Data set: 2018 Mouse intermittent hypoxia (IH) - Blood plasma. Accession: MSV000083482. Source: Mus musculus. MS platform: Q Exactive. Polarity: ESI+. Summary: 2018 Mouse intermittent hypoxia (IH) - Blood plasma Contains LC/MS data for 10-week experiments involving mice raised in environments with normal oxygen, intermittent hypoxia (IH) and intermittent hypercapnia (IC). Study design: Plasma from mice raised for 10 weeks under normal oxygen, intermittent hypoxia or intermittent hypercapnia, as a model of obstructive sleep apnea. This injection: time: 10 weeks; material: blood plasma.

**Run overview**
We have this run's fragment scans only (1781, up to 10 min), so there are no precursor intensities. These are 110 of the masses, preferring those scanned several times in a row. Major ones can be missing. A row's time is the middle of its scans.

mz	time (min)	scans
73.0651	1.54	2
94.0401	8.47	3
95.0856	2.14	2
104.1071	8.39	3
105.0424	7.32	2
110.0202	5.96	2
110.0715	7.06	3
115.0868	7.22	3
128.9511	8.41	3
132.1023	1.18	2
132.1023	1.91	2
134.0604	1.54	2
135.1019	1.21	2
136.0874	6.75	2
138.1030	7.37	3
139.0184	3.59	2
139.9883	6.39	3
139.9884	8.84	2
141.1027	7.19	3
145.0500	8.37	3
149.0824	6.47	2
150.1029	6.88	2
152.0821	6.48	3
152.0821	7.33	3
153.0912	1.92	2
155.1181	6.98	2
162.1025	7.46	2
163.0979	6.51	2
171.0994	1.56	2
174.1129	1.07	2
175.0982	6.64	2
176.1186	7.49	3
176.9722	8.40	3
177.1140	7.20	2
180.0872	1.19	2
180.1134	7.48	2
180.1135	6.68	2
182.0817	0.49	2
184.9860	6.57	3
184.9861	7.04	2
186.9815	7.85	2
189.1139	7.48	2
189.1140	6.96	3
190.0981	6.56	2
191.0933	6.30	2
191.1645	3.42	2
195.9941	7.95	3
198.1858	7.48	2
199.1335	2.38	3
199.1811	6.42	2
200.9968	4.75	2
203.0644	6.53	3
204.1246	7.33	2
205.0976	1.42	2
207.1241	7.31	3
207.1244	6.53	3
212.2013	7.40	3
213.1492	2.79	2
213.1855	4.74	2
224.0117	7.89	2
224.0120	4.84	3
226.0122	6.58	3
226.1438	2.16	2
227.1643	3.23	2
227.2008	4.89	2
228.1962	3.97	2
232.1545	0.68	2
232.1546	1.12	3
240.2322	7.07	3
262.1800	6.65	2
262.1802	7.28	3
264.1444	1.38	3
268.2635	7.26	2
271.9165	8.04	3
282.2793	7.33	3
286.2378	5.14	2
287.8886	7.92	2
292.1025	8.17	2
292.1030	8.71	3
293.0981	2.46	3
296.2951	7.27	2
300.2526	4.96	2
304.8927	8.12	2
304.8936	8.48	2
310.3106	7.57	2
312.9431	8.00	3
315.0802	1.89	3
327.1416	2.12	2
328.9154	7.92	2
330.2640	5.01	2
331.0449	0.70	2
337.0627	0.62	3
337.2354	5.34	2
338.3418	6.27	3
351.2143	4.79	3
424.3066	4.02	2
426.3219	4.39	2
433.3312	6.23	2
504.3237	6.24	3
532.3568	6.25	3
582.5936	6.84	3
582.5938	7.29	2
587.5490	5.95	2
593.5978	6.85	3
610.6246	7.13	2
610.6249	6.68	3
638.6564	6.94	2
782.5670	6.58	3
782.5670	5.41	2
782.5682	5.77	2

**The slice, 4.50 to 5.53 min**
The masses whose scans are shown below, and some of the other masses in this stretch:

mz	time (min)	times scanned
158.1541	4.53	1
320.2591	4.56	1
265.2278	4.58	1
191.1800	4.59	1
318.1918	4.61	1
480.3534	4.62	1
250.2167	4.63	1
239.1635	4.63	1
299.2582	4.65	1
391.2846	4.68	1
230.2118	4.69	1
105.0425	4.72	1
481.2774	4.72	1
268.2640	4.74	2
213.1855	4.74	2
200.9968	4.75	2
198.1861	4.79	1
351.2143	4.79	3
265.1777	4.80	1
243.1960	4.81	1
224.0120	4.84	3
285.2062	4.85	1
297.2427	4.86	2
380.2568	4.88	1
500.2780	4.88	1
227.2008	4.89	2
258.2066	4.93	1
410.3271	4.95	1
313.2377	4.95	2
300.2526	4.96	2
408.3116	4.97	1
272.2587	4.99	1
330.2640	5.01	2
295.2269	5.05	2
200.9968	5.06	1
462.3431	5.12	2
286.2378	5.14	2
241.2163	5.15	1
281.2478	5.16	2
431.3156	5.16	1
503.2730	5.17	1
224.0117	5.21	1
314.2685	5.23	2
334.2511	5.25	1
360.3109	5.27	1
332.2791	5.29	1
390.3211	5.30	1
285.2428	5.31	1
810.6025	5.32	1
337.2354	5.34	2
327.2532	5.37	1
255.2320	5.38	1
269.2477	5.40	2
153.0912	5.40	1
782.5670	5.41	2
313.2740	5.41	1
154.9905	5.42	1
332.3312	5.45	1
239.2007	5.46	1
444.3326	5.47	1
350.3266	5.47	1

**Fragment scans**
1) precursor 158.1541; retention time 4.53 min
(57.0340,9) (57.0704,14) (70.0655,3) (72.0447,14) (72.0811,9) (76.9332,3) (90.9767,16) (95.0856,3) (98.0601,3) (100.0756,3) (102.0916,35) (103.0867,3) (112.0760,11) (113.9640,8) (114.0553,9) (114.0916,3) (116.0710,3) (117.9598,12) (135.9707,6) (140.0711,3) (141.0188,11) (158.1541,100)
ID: The ion is C9H20NO+.
Assigned peaks:
57.0340 C3H5O+
57.0704 C4H9+
70.0655 C4H8N+ loss of C5H12O
72.0447 C3H6NO+ loss of C6H14
72.0811 C4H10N+ loss of C5H10O
95.0856 C7H11+
100.0756 C5H10NO+ loss of C4H10
102.0916 C5H12NO+ loss of C4H8
114.0916 C6H12NO+ loss of C3H8
158.1541 C9H20NO+ precursor

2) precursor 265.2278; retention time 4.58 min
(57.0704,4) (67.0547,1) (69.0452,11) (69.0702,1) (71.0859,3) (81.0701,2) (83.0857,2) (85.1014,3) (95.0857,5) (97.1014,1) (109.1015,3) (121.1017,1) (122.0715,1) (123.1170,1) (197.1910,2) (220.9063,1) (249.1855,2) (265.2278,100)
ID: Likely formula C16H28N2O ([M+H]+, ion C16H29N2O+).
Assigned peaks:
57.0704 C4H9+
67.0547 C5H7+
69.0452 C3H5N2+
69.0702 C5H9+
71.0859 C5H11+
81.0701 C6H9+
83.0857 C6H11+
85.1014 C6H13+
95.0857 C7H11+
97.1014 C7H13+
109.1015 C8H13+
121.1017 C9H13+
123.1170 C9H15+
197.1910 C13H25O+ loss of C3H4N2
265.2278 C16H29N2O+ precursor
Possible structures for C16H28N2O [M+H]+ (probability):
CCCCCCCCCCC(=O)CCn1ccnc1 (in silico), p=9%
1-imidazol-1-yltridecan-1-one, CCCCCCCCCCCCC(=O)n1ccnc1, p=9%
something else, p=82%

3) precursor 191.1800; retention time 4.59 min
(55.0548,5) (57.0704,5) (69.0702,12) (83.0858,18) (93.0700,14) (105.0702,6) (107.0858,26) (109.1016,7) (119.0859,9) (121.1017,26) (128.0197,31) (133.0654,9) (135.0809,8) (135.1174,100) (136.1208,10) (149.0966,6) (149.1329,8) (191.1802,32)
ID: The ion is C14H23+.
Assigned peaks:
55.0548 C4H7+
57.0704 C4H9+
69.0702 C5H9+
83.0858 C6H11+
93.0700 C7H9+ loss of C7H14
105.0702 C8H9+ loss of C6H14
107.0858 C8H11+ loss of C6H12
109.1016 C8H13+ loss of C6H10
119.0859 C9H11+ loss of C5H12
121.1017 C9H13+ loss of C5H10
135.1174 C10H15+ loss of C4H8
149.1329 C11H17+ loss of C3H6
191.1802 C14H23+ precursor

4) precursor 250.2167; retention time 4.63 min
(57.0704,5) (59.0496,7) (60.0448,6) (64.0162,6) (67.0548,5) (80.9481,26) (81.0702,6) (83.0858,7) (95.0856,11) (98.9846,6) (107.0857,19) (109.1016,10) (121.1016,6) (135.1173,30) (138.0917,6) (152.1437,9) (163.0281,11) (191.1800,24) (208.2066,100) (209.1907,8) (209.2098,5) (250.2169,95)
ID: The ion is C16H28NO+.
Assigned peaks:
57.0704 C4H9+
59.0496 C3H7O+
60.0448 C2H6NO+
67.0548 C5H7+
81.0702 C6H9+
83.0858 C6H11+
95.0856 C7H11+
107.0857 C8H11+
109.1016 C8H13+
121.1016 C9H13+
135.1173 C10H15+
138.0917 C8H12NO+
152.1437 C10H18N+ loss of C6H10O
191.1800 C14H23+ loss of C2H5NO
208.2066 C14H26N+ loss of C2H2O
209.1907 C14H25O+ loss of C2H3N
250.2169 C16H28NO+ precursor

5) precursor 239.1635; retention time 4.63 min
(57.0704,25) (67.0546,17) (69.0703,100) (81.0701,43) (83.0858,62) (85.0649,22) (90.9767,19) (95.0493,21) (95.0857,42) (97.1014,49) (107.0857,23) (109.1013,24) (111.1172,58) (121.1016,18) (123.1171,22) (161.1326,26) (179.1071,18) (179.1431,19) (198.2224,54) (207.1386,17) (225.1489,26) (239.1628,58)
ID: Losses from the precursor: CH4O to 207.1386, C2H4O2 to 179.1431. Fragments with one fitting formula: 161.1326 C12H17+, 123.1171 C9H15+, 121.1016 C9H13+, 111.1172 C8H15+, 109.1013 C8H13+, 107.0857 C8H11+, 97.1014 C7H13+, 95.0857 C7H11+, 95.0493 C6H7O+, 85.0649 C5H9O+, 83.0858 C6H11+, 81.0701 C6H9+, 69.0703 C5H9+, 67.0546 C5H7+, 57.0704 C4H9+.

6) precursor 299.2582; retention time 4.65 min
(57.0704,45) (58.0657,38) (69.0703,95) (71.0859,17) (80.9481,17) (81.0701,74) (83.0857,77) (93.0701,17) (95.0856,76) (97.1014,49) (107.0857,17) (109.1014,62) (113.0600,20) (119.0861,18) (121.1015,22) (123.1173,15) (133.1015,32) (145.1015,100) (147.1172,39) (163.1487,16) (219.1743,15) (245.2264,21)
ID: The ion is C18H35O3+.
Assigned peaks:
57.0704 C4H9+
69.0703 C5H9+
71.0859 C5H11+
81.0701 C6H9+
83.0857 C6H11+
93.0701 C7H9+
95.0856 C7H11+
97.1014 C7H13+
107.0857 C8H11+
109.1014 C8H13+
113.0600 C6H9O2+
119.0861 C9H11+
121.1015 C9H13+
123.1173 C9H15+
133.1015 C10H13+
145.1015 C11H13+
147.1172 C11H15+
163.1487 C12H19+
219.1743 C15H23O+
245.2264 C18H29+ loss of 3 H2O

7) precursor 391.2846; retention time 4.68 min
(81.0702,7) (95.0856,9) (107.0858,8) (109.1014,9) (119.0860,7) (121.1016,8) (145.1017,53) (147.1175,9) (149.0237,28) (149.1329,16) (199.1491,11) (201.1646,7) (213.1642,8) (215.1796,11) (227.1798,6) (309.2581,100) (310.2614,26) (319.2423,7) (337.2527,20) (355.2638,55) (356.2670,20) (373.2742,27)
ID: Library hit: 12-Ketolithocholic acid; C24H38O4; [M+H]+; CC(CCC(=O)O)C1CCC2C3CCC4CC(O)CCC4(C)C3CC(=O)C12C. (Steroids and steroid derivatives).
Assigned peaks:
81.0702 C6H9+
95.0856 C7H11+
107.0858 C8H11+
109.1014 C8H13+
119.0860 C9H11+
121.1016 C9H13+
145.1017 C11H13+
147.1175 C11H15+
149.1329 C11H17+
199.1491 C15H19+
201.1646 C15H21+
213.1642 C16H21+
215.1796 C16H23+
227.1798 C17H23+
309.2581 C23H33+
319.2423 C24H31+
337.2527 C24H33O+ loss of 3 H2O
355.2638 C24H35O2+ loss of 2 H2O
373.2742 C24H37O3+ loss of H2O

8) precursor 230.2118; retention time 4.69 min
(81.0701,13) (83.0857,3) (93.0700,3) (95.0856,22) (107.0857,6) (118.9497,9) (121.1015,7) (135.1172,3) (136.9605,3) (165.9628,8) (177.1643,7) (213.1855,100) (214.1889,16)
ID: Likely formula C13H24O2 ([M+NH4]+, ion C13H28NO2+). Likely class: Organooxygen compounds.
Assigned peaks:
81.0701 C6H9+
95.0856 C7H11+
107.0857 C8H11+
121.1015 C9H13+
177.1643 C13H21+ loss of 2 H2O + NH3
213.1855 C13H25O2+ loss of NH3
Possible structures for C13H24O2 [M+NH4]+ (probability):
11-methyldodecane-2,10-dione, CC(=O)CCCCCCCC(=O)C(C)C, p=8%
tridecane-2,12-dione, CC(=O)CCCCCCCCCC(C)=O, p=5%
something else, p=87%

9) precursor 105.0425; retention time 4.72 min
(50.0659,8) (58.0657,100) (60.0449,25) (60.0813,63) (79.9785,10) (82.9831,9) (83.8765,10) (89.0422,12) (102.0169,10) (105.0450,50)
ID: Ion formula probably C4H6N2Na+. This ion alone may not settle the call.

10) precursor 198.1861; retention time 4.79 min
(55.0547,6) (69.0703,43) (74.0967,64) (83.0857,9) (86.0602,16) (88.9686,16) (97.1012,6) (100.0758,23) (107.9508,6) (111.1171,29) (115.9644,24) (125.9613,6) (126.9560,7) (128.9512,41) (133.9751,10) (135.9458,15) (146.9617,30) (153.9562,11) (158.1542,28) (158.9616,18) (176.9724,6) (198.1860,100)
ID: Likely formula C12H23NO ([M+H]+, ion C12H24NO+).
Assigned peaks:
55.0547 C4H7+
69.0703 C5H9+
74.0967 C4H12N+
83.0857 C6H11+
86.0602 C4H8NO+
97.1012 C7H13+
100.0758 C5H10NO+ loss of C7H14
111.1171 C8H15+ loss of C4H9NO
158.1542 C9H20NO+ loss of C3H4
198.1860 C12H24NO+ precursor

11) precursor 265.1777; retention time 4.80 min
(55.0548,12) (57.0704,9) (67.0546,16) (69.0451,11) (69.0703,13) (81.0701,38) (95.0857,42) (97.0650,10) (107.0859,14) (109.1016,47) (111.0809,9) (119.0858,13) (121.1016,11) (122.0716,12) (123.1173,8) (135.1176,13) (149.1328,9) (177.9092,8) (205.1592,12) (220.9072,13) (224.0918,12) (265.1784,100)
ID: The ion is C14H26NaO3+. This ion alone may not settle the call.
Assigned peaks:
55.0548 C4H7+
57.0704 C4H9+
67.0546 C5H7+
69.0703 C5H9+
81.0701 C6H9+
95.0857 C7H11+
97.0650 C6H9O+
107.0859 C8H11+
109.1016 C8H13+
111.0809 C7H11O+
119.0858 C9H11+
121.1016 C9H13+
123.1173 C9H15+
135.1176 C10H15+
149.1328 C11H17+
205.1592 C14H21O+
265.1784 C14H26NaO3+ precursor

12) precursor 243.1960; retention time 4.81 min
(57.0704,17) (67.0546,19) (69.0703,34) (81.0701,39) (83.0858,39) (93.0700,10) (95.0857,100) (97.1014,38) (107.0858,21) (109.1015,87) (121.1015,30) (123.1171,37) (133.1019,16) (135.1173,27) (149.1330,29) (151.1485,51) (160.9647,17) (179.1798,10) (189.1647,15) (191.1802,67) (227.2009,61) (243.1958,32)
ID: The ion is C14H27O3+.
Assigned peaks:
57.0704 C4H9+
67.0546 C5H7+
69.0703 C5H9+
81.0701 C6H9+
83.0858 C6H11+
93.0700 C7H9+
95.0857 C7H11+
97.1014 C7H13+
107.0858 C8H11+
109.1015 C8H13+
121.1015 C9H13+
123.1171 C9H15+
133.1019 C10H13+
149.1330 C11H17+
151.1485 C11H19+ loss of C3H8O3
179.1798 C13H23+ loss of CH2O2 + H2O
189.1647 C14H21+ loss of 3 H2O
243.1958 C14H27O3+ precursor

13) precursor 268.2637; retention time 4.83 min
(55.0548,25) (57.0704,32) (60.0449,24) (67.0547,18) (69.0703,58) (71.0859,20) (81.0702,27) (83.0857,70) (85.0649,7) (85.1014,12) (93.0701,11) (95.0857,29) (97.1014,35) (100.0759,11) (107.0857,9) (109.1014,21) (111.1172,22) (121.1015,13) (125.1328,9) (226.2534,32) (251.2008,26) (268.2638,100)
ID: The ion is C17H34NO+.
Assigned peaks:
55.0548 C4H7+
57.0704 C4H9+
60.0449 C2H6NO+
67.0547 C5H7+
69.0703 C5H9+
71.0859 C5H11+
81.0702 C6H9+
83.0857 C6H11+
85.0649 C5H9O+
85.1014 C6H13+
93.0701 C7H9+
95.0857 C7H11+
97.1014 C7H13+
100.0759 C5H10NO+
107.0857 C8H11+
109.1014 C8H13+
111.1172 C8H15+
121.1015 C9H13+
125.1328 C9H17+
226.2534 C15H32N+ loss of C2H2O
268.2638 C17H34NO+ precursor

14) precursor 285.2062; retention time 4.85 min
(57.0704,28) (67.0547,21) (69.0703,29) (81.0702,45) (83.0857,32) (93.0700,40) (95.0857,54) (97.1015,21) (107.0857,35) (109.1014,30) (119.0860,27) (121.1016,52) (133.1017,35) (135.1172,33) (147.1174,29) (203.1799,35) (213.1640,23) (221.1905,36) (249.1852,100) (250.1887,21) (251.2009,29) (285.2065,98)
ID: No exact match. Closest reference: Nephrosteranic acid, CCCCCCCCCCCC1OC(=O)C(C)C1C(=O)O ([M+H]+ 299.2217), shifted by -14.0157 (-CH2). Ion C16H29O4+, neutral C16H28O4. Treat the relationship as a lead only.
Assigned peaks:
57.0704 C4H9+
67.0547 C5H7+
69.0703 C5H9+
81.0702 C6H9+
83.0857 C6H11+
93.0700 C7H9+
95.0857 C7H11+
97.1015 C7H13+
107.0857 C8H11+
109.1014 C8H13+
119.0860 C9H11+
121.1016 C9H13+
133.1017 C10H13+
135.1172 C10H15+
147.1174 C11H15+
203.1799 C15H23+
221.1905 C15H25O+ loss of CH2O2 + H2O
249.1852 C16H25O2+ loss of 2 H2O
285.2065 C16H29O4+ precursor

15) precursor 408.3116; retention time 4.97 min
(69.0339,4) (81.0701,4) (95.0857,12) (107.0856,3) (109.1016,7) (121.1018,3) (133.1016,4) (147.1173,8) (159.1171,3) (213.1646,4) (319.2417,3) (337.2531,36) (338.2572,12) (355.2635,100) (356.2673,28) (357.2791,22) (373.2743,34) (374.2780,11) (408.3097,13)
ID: Tentatively 7alpha-hydroxy-3-oxo-5beta-cholan-24-oate, CC(CCC(=O)O)C1CCC2C3C(O)CC4CC(=O)CCC4(C)C3CCC12C or a related isomer (C24H38O4, [M+NH4]+). Likely class: Steroids and steroid derivatives.
Assigned peaks:
95.0857 C7H11+
109.1016 C8H13+
147.1173 C11H15+
337.2531 C24H33O+
355.2635 C24H35O2+ loss of 2 H2O + NH3
373.2743 C24H37O3+ loss of H2O + NH3
408.3097 C24H42NO4+ precursor
Possible structures for C24H38O4 [M+NH4]+ (probability):
7alpha-hydroxy-3-oxo-5beta-cholan-24-oate, CC(CCC(=O)O)C1CCC2C3C(O)CC4CC(=O)CCC4(C)C3CCC12C, p=41%
12alpha-hydroxy-3-oxo-5beta-cholan-24-oate, CC(CCC(=O)O)C1CCC2C3CCC4CC(=O)CCC4(C)C3CC(O)C12C, p=24%
3beta-Hydroxy-11-oxo-5beta-cholan-24-oic Acid, CC(CCC(=O)O)C1CCC2C3CCC4CC(O)CCC4(C)C3C(=O)CC12C, p=6%
CC(CCC(=O)O)C1CCC2C3CC(=O)C4CC(O)CCC4(C)C3CCC12C, p=5%
something else, p=24%

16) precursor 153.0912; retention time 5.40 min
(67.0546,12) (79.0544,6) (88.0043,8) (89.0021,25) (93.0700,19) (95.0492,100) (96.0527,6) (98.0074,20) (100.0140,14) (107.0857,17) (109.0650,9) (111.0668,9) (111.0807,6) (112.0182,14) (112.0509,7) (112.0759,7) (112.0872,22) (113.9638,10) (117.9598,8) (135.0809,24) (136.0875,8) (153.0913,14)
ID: The ion is C9H13O2+.
Assigned peaks:
67.0546 C5H7+ loss of C4H6O2
79.0544 C6H7+ loss of C3H6O2
93.0700 C7H9+ loss of C2H4O2
95.0492 C6H7O+ loss of C3H6O
107.0857 C8H11+ loss of CH2O2
109.0650 C7H9O+ loss of C2H4O
111.0807 C7H11O+ loss of C2H2O
135.0809 C9H11O+ loss of H2O
153.0913 C9H13O2+ precursor

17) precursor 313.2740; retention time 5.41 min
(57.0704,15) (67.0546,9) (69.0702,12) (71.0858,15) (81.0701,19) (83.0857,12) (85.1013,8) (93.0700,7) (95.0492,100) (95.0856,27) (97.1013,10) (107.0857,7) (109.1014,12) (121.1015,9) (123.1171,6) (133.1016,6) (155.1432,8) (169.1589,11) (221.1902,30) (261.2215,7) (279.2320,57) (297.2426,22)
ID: The ion is C19H37O3+.
Assigned peaks:
57.0704 C4H9+
67.0546 C5H7+
69.0702 C5H9+
71.0858 C5H11+
81.0701 C6H9+
83.0857 C6H11+
85.1013 C6H13+
93.0700 C7H9+
95.0492 C6H7O+
95.0856 C7H11+
97.1013 C7H13+
107.0857 C8H11+
109.1014 C8H13+
121.1015 C9H13+
123.1171 C9H15+
133.1016 C10H13+
155.1432 C10H19O+
169.1589 C11H21O+
261.2215 C18H29O+
279.2320 C18H31O2+
297.2426 C18H33O3+ loss of CH4

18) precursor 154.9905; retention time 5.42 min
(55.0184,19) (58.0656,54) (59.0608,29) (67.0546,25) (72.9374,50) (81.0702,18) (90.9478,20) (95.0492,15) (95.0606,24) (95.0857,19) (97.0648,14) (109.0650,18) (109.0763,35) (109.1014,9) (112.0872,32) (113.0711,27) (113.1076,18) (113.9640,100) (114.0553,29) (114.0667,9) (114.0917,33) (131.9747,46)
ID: Probably not a sample metabolite as such: iron adduct ion, FeC4H7N2O+. This scan alone may not settle the call.

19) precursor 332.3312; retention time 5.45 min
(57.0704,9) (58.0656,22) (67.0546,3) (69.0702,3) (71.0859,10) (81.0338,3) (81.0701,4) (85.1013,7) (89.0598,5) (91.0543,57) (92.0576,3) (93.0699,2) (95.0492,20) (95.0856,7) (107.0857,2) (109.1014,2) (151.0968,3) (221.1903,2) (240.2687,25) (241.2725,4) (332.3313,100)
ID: [M]+ of C23H42N: Benzyl-dimethyl-tetradecylammonium, CCCCCCCCCCCCCC[N+](C)(C)Cc1ccccc1, or an isomer much like it. Likely class: Benzene and substituted derivatives.
Assigned peaks:
57.0704 C4H9+
58.0656 C3H8N+
67.0546 C5H7+
69.0702 C5H9+
71.0859 C5H11+
81.0701 C6H9+
85.1013 C6H13+
91.0543 C7H7+
93.0699 C7H9+
95.0856 C7H11+
240.2687 C16H34N+ loss of C7H8
332.3313 C23H42N+ precursor

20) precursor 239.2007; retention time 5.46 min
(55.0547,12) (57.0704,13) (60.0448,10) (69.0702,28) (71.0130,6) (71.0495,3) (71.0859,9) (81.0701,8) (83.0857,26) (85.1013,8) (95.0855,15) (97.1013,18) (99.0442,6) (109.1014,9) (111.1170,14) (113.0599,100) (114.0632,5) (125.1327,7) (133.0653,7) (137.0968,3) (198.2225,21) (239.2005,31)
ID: Likely formula C15H26O2 ([M+H]+, ion C15H27O2+).
Assigned peaks:
55.0547 C4H7+
57.0704 C4H9+
69.0702 C5H9+
71.0130 C3H3O2+
71.0859 C5H11+
81.0701 C6H9+
83.0857 C6H11+
85.1013 C6H13+
95.0855 C7H11+
97.1013 C7H13+
99.0442 C5H7O2+
109.1014 C8H13+
111.1170 C8H15+
113.0599 C6H9O2+
125.1327 C9H17+
239.2005 C15H27O2+ precursor

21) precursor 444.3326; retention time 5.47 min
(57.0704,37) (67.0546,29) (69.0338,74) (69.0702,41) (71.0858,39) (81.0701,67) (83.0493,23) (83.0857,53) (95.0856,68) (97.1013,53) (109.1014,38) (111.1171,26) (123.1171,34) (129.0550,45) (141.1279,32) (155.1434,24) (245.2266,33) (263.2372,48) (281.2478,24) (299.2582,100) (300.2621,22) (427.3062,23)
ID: Likely formula C24H42O6 ([M+NH4]+, ion C24H46NO6+).
Assigned peaks:
57.0704 C4H9+
67.0546 C5H7+
69.0338 C4H5O+
69.0702 C5H9+
71.0858 C5H11+
81.0701 C6H9+
83.0493 C5H7O+
83.0857 C6H11+
95.0856 C7H11+
97.1013 C7H13+
109.1014 C8H13+
111.1171 C8H15+
123.1171 C9H15+
129.0550 C6H9O3+
141.1279 C9H17O+
155.1434 C10H19O+
263.2372 C18H31O+
281.2478 C18H33O2+
299.2582 C18H35O3+
427.3062 C24H43O6+ loss of NH3
Possible structures for C24H42O6 [M+NH4]+ (probability):
CCCCCCCCC1OC1CCCCCCCC(=O)OC1COC2C(O)COC12 (in silico), p=11%
CCCCCCC(O)CC=CCCCCCCCC(=O)OC1COC2C(O)COC12, p=7%
something else, p=82%

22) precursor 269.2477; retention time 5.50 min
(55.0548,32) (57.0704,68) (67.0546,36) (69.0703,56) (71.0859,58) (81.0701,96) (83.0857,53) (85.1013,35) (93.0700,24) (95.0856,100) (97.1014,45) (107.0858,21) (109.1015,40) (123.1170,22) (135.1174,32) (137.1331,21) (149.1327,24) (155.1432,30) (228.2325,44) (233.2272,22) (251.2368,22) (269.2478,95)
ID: The ion is C17H33O2+.
Assigned peaks:
55.0548 C4H7+
57.0704 C4H9+
67.0546 C5H7+
69.0703 C5H9+
71.0859 C5H11+
81.0701 C6H9+
83.0857 C6H11+
85.1013 C6H13+
93.0700 C7H9+
95.0856 C7H11+
97.1014 C7H13+
107.0858 C8H11+
109.1015 C8H13+
123.1170 C9H15+
135.1174 C10H15+
137.1331 C10H17+
155.1432 C10H19O+
233.2272 C17H29+ loss of 2 H2O
251.2368 C17H31O+ loss of H2O
269.2478 C17H33O2+ precursor

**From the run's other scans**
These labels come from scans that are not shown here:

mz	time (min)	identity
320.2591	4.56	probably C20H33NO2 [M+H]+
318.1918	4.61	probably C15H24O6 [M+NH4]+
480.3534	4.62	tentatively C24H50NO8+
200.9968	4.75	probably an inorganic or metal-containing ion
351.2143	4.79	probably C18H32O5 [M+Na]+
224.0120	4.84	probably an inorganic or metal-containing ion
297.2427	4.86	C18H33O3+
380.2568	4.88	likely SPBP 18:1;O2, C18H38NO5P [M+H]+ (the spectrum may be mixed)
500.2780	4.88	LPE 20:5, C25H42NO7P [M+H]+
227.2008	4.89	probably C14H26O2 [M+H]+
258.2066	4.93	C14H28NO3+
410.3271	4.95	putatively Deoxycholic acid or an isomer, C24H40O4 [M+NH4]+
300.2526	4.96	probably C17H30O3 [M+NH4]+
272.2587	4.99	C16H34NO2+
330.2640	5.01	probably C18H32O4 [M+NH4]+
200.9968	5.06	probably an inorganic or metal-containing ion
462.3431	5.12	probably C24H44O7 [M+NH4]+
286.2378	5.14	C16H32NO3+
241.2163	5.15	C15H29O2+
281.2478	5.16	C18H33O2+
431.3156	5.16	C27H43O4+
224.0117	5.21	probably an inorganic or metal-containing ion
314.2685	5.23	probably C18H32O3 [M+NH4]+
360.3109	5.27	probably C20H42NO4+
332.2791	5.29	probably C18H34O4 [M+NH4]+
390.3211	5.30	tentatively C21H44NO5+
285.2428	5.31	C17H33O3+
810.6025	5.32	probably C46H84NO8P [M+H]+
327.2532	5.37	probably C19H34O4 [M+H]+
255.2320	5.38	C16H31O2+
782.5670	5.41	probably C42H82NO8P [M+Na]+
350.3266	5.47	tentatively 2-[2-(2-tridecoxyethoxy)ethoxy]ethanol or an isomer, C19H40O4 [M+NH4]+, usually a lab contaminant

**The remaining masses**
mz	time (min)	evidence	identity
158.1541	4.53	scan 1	C9H20NO+
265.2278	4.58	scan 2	probably C16H28N2O [M+H]+
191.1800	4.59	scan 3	C14H23+
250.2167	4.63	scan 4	C16H28NO+
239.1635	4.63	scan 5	not assigned
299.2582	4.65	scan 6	C18H35O3+
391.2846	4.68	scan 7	putatively 12-Ketolithocholic acid, C24H38O4 [M+H]+
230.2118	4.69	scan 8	probably C13H24O2 [M+NH4]+
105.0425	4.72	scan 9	tentatively C4H6N2Na+
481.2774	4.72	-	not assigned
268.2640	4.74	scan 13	C17H34NO+
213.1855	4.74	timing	probably [M+H]+ of the molecule that gives 230.2118 (C13H24O2)
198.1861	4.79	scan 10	probably C12H23NO [M+H]+
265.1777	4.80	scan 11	probably C14H26NaO3+
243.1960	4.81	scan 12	C14H27O3+
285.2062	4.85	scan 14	probably C16H28O4 [M+H]+
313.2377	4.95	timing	probably [M+H]+ of the molecule that gives 330.2640 (C18H32O4)
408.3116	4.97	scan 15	tentatively 7alpha-hydroxy-3-oxo-5beta-cholan-24-oate or an isomer, C24H38O4 [M+NH4]+
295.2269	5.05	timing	probably [M+H-H2O]+ of the molecule that gives 330.2640 (C18H32O4)
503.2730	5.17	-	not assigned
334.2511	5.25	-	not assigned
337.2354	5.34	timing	probably [M+Na]+ of the molecule that gives 332.2791 (C18H34O4)
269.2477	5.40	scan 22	C17H33O2+
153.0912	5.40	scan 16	C9H13O2+
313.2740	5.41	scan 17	C19H37O3+
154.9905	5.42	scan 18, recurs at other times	probably an iron adduct ion (perhaps background, or a peak's tail)
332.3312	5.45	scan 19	Benzyl-dimethyl-tetradecylammonium or an isomer, C23H42N [M]+, usually a lab contaminant
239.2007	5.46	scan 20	probably C15H26O2 [M+H]+
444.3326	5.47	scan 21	probably C24H42O6 [M+NH4]+

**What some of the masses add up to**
- At 4.69 min, 2 masses probably come from one molecule, C13H24O2: 230.2118 [M+NH4]+ and 213.1855 [M+H]+.
- At 5.01 min, 3 masses probably come from one molecule, C18H32O4: 330.2640 [M+NH4]+, 313.2377 [M+H]+ and 295.2269 [M+H-H2O]+.
- At 5.29 min, 2 masses probably come from one molecule, C18H34O4: 332.2791 [M+NH4]+ and 337.2354 [M+Na]+.